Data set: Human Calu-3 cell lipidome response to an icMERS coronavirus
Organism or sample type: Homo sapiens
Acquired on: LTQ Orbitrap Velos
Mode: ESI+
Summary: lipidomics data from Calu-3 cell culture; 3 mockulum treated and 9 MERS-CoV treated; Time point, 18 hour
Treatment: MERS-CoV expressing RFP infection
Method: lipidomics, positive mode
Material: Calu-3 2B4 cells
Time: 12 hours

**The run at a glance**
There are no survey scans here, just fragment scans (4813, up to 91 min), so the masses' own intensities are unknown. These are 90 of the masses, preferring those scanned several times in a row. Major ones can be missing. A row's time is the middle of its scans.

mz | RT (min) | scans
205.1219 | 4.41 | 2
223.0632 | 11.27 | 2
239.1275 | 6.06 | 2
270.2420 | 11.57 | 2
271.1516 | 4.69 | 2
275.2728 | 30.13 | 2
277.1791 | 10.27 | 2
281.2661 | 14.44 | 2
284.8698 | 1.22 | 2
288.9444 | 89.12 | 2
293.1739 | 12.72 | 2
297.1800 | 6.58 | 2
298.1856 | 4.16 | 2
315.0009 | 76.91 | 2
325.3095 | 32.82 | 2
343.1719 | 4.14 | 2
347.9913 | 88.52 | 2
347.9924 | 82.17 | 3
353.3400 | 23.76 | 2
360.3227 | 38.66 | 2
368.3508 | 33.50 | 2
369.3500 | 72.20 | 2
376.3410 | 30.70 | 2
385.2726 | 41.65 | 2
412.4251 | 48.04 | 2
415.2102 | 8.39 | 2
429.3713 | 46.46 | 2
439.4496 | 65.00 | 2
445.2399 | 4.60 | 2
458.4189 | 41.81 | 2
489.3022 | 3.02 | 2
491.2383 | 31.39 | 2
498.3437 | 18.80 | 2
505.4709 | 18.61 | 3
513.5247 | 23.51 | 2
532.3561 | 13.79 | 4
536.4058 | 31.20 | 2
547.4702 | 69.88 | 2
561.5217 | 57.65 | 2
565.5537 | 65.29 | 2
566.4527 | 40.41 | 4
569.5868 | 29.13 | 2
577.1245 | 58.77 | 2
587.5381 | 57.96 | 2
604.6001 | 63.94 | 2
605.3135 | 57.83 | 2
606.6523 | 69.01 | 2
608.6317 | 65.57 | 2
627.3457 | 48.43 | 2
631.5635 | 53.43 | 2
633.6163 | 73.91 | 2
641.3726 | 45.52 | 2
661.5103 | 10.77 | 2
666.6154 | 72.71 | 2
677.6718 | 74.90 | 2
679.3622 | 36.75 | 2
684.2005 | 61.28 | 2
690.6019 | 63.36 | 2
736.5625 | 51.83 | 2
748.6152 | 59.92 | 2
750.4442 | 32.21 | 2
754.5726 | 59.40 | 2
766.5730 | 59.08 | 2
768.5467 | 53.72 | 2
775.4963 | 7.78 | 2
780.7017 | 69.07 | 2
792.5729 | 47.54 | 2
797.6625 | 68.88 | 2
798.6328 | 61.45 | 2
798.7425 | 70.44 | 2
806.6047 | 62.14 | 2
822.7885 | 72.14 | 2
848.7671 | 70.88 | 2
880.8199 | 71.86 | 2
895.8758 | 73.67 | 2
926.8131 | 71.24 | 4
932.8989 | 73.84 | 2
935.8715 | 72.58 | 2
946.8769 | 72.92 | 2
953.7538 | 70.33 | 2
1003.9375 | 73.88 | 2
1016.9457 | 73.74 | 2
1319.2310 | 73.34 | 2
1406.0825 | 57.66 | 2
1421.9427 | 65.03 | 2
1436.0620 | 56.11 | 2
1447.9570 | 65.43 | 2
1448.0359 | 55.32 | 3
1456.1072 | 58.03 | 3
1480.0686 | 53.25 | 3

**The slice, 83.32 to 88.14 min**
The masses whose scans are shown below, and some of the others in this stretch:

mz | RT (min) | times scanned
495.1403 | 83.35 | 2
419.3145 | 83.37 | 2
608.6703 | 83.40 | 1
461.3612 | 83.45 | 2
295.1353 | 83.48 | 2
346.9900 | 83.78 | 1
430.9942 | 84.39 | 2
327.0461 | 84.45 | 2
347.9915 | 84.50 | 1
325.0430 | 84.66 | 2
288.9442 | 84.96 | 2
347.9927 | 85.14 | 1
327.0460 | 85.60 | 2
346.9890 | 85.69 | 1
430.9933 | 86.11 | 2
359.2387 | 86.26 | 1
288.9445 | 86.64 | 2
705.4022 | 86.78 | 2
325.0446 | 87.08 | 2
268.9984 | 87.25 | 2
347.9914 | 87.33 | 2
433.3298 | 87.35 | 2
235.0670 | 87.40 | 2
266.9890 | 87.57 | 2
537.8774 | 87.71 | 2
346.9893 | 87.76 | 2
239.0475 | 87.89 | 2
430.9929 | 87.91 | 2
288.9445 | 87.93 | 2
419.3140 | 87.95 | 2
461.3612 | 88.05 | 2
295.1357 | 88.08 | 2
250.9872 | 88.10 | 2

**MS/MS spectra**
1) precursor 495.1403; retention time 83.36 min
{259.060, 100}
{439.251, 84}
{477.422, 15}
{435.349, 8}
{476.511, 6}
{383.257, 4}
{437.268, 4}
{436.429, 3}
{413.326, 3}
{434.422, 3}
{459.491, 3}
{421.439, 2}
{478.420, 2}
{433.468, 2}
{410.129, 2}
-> Ion formula probably C23H25ClN4NaO5+. This ion alone may not settle the call. Confidence 0.62.

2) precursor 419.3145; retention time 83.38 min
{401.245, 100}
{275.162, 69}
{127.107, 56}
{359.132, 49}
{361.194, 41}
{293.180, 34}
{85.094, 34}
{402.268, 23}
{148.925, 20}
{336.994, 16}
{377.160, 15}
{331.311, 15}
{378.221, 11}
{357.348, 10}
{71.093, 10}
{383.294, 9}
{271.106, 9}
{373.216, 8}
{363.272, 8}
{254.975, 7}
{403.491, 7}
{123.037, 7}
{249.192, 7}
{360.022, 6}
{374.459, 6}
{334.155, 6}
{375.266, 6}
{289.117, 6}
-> Ion formula probably C26H43O4+. Much of the strong signal is not assigned to this ion.

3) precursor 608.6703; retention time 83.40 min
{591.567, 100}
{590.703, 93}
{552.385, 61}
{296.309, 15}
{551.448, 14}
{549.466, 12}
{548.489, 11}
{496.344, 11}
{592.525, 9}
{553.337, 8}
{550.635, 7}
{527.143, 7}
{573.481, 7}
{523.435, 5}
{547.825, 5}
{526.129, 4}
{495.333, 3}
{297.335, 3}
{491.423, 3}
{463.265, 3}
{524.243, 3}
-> Likely inorganic or metal-containing ion. Confidence 0.80.

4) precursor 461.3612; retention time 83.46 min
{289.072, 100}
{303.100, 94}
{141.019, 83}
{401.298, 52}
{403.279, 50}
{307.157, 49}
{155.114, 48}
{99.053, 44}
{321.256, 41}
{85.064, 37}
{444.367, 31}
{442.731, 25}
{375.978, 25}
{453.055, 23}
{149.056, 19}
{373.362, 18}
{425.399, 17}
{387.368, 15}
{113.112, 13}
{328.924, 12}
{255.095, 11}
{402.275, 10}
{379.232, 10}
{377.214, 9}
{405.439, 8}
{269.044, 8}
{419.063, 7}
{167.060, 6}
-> Ion formula probably C29H49O4+. Much of the strong signal is not assigned to this ion.

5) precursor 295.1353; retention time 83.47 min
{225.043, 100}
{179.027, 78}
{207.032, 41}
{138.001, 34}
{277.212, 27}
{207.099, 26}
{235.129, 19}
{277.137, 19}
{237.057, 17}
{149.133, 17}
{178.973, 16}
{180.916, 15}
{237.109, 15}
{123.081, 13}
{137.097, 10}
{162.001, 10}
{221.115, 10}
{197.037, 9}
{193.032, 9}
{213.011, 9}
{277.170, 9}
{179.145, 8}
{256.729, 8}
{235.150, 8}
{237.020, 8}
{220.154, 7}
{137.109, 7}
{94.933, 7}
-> Low-mass fragments fit 149.133 C11H17+, 137.097 C9H13O+, 123.081 C8H11O+.

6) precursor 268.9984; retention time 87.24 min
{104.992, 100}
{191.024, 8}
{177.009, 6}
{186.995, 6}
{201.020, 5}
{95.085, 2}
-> Reads as salt cluster ion (C6H9O6Na4+). A better scan would help confirm this. Confidence 0.95.

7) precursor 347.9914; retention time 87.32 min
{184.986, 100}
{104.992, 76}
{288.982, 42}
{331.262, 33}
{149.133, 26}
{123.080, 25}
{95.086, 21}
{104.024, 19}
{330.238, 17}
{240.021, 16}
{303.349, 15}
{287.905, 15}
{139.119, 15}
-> Low-mass fragments fit 95.086 C7H11+.

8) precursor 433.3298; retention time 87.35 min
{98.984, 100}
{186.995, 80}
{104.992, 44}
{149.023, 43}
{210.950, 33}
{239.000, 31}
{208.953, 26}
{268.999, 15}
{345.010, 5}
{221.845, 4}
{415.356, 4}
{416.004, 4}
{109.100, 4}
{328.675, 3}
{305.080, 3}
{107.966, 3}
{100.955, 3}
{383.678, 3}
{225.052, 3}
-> Ion formula probably C27H45O4+. A better scan would help confirm this. Much of the strong signal is not assigned to this ion.

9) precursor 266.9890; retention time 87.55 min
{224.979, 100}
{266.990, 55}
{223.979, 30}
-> Likely inorganic or metal-containing ion. Confidence 0.80.

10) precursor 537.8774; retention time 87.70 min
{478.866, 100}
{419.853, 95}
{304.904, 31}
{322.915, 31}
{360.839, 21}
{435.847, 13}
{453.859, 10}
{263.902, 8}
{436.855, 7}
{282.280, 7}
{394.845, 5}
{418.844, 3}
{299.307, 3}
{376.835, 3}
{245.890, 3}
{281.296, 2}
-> Likely inorganic or metal-containing ion. Confidence 0.80.

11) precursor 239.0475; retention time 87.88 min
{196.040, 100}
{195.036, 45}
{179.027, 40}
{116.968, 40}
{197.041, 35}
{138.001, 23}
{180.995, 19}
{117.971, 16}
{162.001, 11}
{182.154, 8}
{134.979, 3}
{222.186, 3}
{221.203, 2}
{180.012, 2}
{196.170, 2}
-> Likely inorganic or metal-containing ion. A better scan would help confirm this. Confidence 0.78.

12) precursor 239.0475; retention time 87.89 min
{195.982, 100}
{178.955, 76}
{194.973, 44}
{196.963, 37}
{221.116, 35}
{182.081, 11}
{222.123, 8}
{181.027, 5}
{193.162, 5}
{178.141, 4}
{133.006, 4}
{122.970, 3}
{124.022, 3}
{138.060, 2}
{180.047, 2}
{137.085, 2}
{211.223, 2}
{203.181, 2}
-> Likely inorganic or metal-containing ion. Confidence 0.80.

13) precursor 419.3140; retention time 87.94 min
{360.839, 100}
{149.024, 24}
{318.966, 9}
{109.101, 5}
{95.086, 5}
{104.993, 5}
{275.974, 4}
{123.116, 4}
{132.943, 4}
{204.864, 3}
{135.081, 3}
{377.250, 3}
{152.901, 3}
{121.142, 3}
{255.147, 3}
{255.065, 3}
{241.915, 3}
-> Ion formula probably C26H43O4+. A better scan would help confirm this.

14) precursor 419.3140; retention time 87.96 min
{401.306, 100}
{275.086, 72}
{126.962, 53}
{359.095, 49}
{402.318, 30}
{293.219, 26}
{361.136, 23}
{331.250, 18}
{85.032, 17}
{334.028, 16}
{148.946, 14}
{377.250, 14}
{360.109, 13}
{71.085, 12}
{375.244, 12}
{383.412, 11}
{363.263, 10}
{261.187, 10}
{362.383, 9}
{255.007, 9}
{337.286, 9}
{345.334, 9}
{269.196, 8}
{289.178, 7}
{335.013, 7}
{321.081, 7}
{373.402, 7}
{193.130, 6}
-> Composition C26H43O4+; not identified further. Much of the strong signal is not assigned to this ion.

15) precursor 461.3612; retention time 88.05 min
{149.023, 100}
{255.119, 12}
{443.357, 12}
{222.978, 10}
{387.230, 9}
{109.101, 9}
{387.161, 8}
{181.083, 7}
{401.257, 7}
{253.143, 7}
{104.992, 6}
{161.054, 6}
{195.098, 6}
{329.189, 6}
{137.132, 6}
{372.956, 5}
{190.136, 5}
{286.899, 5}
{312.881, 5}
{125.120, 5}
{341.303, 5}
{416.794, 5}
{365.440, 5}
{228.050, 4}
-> Ion formula probably C29H49O4+. Confidence 0.80.
Chance of each structure for C29H48O4 [M+H]+: 1-O-decyl 2-O-undecyl benzene-1,2-dicarboxylate, CCCCCCCCCCCOC(=O)c1ccccc1C(=O)OCCCCCCCCCC 13%; 1-O-decyl 2-O-(9-methyldecyl) benzene-1,2-dicarboxylate, CCCCCCCCCCOC(=O)c1ccccc1C(=O)OCCCCCCCCC(C)C 5%; 1-O-hexadecyl 2-O-(3-methylbutyl) benzene-1,2-dicarboxylate, CCCCCCCCCCCCCCCCOC(=O)c1ccccc1C(=O)OCCC(C)C 3%; 1-O-octyl 2-O-tridecyl benzene-1,2-dicarboxylate, CCCCCCCCCCCCCOC(=O)c1ccccc1C(=O)OCCCCCCCC 3%; 2-O-(8-methylnonyl) 1-O-undecyl benzene-1,2-dicarboxylate, CCCCCCCCCCCOC(=O)c1ccccc1C(=O)OCCCCCCCC(C)C 3%; something else 73%
Annotated peaks: 253.143: C14H21O4+; 149.023: C8H5O3+; 137.132: C10H17+; 109.101: C8H13+

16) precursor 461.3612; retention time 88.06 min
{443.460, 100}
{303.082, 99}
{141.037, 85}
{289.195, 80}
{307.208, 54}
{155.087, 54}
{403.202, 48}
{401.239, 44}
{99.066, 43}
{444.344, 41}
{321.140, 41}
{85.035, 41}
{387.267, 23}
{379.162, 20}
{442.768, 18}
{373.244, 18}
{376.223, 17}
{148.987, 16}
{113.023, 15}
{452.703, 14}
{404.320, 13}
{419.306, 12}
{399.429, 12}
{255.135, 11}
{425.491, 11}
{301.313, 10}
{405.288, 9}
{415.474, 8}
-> Ion formula probably C29H49O4+. A better scan would help confirm this. Much of the strong signal is not assigned to this ion.

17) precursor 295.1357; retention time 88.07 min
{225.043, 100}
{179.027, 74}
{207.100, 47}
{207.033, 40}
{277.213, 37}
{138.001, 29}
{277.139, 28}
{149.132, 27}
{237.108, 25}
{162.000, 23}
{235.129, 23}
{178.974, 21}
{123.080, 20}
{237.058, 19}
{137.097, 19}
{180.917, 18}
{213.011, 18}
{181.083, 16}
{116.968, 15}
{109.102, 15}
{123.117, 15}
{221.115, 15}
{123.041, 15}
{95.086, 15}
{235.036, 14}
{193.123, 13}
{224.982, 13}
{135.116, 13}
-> Low-mass fragments fit 149.132 C11H17+, 137.097 C9H13O+, 135.116 C10H15+, 123.117 C9H15+, 123.080 C8H11O+, 109.102 C8H13+, 95.086 C7H11+.

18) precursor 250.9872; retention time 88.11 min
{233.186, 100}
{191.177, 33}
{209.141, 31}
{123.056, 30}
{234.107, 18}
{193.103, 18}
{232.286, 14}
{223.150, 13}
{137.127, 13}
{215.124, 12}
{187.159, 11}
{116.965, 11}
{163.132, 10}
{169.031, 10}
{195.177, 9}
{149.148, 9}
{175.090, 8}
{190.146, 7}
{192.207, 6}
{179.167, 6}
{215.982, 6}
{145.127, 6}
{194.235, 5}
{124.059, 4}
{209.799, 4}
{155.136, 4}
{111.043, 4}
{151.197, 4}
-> Likely inorganic or metal-containing ion. A better scan would help confirm this. Confidence 0.78.

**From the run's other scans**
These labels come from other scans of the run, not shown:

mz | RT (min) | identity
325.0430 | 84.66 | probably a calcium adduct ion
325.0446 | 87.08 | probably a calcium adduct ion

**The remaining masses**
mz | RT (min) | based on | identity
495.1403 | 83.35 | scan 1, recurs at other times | tentatively C23H25ClN4NaO5+ (perhaps background, or a peak's tail)
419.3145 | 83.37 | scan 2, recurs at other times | tentatively C26H43O4+ (the spectrum may be mixed) (perhaps background, or a peak's tail)
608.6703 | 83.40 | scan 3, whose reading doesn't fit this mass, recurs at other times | no label (perhaps background, or a peak's tail)
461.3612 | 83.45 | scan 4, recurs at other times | tentatively C29H49O4+ (the spectrum may be mixed) (perhaps background, or a peak's tail)
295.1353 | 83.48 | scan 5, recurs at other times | no label (perhaps background, or a peak's tail)
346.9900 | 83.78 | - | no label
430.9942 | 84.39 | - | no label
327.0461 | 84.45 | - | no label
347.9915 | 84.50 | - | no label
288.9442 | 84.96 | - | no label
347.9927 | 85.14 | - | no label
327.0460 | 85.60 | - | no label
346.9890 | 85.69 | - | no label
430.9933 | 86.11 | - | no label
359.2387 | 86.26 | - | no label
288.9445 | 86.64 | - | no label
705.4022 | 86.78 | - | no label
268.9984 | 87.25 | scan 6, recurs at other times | probably a salt cluster ion (perhaps background, or a peak's tail)
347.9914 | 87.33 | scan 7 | no label
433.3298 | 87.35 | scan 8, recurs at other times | tentatively C27H45O4+ (the spectrum may be mixed) (perhaps background, or a peak's tail)
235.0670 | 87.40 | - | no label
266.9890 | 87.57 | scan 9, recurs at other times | probably an inorganic or metal-containing ion (perhaps background, or a peak's tail)
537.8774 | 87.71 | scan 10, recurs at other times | probably an inorganic or metal-containing ion (perhaps background, or a peak's tail)
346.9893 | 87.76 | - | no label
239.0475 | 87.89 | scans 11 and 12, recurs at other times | probably an inorganic or metal-containing ion (perhaps background, or a peak's tail)
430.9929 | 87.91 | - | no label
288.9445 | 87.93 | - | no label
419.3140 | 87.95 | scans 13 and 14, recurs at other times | tentatively C26H43O4+ (perhaps background, or a peak's tail)
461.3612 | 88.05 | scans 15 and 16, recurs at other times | tentatively C29H49O4+ (perhaps background, or a peak's tail)
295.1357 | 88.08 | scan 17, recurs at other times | no label (perhaps background, or a peak's tail)
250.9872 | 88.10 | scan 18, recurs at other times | probably an inorganic or metal-containing ion (perhaps background, or a peak's tail)